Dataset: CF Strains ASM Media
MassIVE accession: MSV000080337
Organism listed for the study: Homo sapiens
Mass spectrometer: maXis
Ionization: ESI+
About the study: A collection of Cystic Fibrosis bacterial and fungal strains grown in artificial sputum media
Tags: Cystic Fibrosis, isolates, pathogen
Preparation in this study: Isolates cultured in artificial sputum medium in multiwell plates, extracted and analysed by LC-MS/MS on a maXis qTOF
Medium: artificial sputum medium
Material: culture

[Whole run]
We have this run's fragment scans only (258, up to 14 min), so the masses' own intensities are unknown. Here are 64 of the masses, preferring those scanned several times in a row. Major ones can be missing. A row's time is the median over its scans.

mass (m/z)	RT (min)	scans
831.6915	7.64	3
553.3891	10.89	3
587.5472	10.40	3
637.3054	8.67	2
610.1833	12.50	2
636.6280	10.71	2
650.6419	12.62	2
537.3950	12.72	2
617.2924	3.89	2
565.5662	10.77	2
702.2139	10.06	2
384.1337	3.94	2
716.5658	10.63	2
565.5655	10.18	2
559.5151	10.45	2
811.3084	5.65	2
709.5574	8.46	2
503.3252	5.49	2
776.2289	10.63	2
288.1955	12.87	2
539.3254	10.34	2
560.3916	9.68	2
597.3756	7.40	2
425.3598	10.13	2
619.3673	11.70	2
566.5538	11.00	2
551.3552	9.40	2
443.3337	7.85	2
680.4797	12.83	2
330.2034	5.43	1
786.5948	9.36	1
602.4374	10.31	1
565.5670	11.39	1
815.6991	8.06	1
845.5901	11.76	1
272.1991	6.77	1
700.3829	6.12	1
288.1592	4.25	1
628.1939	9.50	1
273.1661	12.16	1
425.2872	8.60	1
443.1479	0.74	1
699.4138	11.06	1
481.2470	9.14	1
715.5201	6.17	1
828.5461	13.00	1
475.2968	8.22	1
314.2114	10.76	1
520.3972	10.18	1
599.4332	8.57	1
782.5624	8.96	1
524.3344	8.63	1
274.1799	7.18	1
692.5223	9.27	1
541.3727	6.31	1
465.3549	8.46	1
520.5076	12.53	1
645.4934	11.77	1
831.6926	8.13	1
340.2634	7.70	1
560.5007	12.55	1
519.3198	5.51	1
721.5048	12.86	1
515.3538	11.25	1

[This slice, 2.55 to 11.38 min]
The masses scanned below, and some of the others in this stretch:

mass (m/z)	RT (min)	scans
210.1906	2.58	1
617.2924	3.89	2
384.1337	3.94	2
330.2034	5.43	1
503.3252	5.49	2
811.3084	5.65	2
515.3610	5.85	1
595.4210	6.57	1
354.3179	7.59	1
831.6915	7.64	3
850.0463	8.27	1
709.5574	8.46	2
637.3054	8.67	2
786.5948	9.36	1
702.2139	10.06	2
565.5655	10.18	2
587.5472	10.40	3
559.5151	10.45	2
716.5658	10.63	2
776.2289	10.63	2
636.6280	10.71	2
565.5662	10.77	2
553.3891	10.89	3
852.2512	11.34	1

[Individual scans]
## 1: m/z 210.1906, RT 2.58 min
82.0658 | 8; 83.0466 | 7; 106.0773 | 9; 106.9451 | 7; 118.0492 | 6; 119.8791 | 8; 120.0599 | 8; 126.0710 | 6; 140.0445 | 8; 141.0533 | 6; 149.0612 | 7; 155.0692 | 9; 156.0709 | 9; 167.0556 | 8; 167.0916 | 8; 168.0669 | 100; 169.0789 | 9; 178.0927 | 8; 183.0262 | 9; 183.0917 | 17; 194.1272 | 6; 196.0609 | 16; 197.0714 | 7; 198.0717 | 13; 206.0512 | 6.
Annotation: No confident formula. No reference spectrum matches.

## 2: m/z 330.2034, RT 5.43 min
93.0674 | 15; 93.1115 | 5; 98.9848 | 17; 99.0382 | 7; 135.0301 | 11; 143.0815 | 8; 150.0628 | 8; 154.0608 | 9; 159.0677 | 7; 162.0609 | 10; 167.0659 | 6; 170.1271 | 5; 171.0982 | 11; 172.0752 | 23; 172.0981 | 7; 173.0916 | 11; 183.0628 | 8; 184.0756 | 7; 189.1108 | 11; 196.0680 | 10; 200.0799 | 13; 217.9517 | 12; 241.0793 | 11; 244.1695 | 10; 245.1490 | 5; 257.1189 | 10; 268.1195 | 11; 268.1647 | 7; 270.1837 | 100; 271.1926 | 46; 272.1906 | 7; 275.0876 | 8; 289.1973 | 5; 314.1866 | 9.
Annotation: Tentative composition C20H28NO3+. Another ion of the same compound would help confirm this.
Assigned peaks: 172.0752 = C11H10NO+ (loss of C9H18O2); 172.0981 = C8H14NO3+ (loss of C12H14); 184.0756 = C12H10NO+ (loss of C8H18O2); 244.1695 = C16H22NO+ (loss of C4H6O2); 257.1189 = C16H17O3+ (loss of C4H11N); 270.1837 = C18H24NO+ (loss of C2H4O2)

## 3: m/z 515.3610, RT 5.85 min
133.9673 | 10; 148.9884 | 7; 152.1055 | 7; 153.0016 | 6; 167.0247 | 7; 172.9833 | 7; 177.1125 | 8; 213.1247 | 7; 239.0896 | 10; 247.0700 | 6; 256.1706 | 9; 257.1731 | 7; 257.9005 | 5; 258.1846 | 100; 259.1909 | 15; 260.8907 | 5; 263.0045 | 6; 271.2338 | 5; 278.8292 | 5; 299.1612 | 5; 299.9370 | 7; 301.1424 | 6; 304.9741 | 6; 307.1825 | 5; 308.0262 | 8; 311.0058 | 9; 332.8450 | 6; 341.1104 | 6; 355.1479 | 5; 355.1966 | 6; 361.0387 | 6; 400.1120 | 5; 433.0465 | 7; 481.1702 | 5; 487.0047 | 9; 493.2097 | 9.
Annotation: The ion is C34H47N2O2+. This scan alone may not settle the call.
Assigned peaks: 256.1706 = C17H22NO+; 258.1846 = C17H24NO+; 307.1825 = C20H23N2O+

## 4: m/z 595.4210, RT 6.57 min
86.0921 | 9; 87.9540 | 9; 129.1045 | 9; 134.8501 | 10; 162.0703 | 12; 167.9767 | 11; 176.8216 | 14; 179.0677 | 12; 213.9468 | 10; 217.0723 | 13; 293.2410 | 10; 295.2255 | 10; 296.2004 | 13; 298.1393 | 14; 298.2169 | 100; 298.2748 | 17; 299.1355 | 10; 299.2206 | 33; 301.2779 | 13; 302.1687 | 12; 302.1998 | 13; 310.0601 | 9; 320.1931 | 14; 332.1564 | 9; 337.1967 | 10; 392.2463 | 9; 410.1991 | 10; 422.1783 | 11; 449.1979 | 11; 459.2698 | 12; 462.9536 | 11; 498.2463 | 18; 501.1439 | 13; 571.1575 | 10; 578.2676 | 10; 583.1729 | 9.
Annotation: Tentative composition C40H55N2O2+. This scan alone may not settle the call. Some main peaks are unassigned, so the spectrum may be mixed.

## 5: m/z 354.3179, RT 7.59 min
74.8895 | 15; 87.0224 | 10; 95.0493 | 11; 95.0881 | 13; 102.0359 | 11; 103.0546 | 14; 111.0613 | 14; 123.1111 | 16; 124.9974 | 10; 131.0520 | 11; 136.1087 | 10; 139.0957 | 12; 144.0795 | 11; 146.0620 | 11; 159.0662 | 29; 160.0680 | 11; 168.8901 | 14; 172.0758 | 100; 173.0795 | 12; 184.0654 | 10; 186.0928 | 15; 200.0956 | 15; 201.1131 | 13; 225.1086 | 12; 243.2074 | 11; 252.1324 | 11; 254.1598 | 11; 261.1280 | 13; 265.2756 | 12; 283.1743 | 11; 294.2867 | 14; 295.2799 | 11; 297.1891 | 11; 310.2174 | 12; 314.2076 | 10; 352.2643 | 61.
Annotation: Fragments with one fitting formula: 103.0546 C8H7+. No confident formula. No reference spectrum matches.

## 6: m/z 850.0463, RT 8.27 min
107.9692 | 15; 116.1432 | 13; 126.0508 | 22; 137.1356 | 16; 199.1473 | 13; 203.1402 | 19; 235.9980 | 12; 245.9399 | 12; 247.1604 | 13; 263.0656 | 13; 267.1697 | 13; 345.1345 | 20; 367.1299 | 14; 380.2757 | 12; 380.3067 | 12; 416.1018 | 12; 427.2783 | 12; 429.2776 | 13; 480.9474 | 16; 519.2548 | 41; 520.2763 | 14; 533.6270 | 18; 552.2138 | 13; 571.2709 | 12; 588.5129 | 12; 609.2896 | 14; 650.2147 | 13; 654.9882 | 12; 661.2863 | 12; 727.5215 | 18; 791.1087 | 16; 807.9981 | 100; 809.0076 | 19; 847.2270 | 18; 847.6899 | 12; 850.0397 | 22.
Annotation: Neutral losses: C3H6 to 807.9981. Fragments with one fitting formula: 116.1432 C7H18N+. No confident formula. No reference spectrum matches.

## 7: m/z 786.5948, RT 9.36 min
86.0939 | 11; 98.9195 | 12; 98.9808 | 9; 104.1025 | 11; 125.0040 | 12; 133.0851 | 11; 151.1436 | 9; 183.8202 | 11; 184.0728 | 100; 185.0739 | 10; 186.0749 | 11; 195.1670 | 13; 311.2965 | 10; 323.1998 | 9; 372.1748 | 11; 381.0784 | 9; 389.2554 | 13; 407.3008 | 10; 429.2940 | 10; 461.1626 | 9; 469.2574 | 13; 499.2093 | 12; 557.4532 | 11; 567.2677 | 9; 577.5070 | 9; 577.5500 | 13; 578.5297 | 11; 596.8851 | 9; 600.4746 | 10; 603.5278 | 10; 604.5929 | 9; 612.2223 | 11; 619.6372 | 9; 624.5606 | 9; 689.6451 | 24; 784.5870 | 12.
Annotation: Tentative composition C44H85NO8P+. This scan alone may not settle the call.

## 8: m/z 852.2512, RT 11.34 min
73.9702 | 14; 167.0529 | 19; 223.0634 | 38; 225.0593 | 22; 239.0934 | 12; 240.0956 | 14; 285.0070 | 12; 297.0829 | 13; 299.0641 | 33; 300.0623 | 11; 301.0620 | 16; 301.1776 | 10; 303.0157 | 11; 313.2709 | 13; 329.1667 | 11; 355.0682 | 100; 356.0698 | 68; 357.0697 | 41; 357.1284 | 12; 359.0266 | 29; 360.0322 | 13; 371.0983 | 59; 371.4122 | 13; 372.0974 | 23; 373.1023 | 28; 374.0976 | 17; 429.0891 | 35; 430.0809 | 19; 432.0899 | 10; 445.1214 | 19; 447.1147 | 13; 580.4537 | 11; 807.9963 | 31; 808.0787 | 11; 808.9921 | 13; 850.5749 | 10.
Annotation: Likely siloxane background ion.

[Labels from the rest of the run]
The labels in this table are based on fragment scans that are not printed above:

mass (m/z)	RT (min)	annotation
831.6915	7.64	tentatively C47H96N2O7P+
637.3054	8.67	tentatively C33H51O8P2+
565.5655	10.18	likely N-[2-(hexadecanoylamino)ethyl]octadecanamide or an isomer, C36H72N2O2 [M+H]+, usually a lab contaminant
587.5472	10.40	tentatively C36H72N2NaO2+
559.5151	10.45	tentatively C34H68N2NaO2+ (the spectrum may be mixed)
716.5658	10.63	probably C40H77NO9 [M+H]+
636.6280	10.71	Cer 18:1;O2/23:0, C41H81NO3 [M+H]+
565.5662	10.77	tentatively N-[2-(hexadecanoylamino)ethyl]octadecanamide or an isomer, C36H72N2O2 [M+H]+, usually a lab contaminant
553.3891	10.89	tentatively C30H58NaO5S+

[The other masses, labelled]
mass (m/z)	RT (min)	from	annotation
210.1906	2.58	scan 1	no label
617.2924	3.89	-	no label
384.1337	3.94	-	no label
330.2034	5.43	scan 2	tentatively C20H28NO3+
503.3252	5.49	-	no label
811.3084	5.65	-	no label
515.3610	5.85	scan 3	probably C34H47N2O2+
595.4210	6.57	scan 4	tentatively C40H55N2O2+ (the spectrum may be mixed)
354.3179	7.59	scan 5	no label
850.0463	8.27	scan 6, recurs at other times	no label (perhaps background, or a peak's tail)
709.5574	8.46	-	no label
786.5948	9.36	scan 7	tentatively C44H85NO8P+
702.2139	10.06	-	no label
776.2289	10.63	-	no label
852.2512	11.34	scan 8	probably a siloxane background ion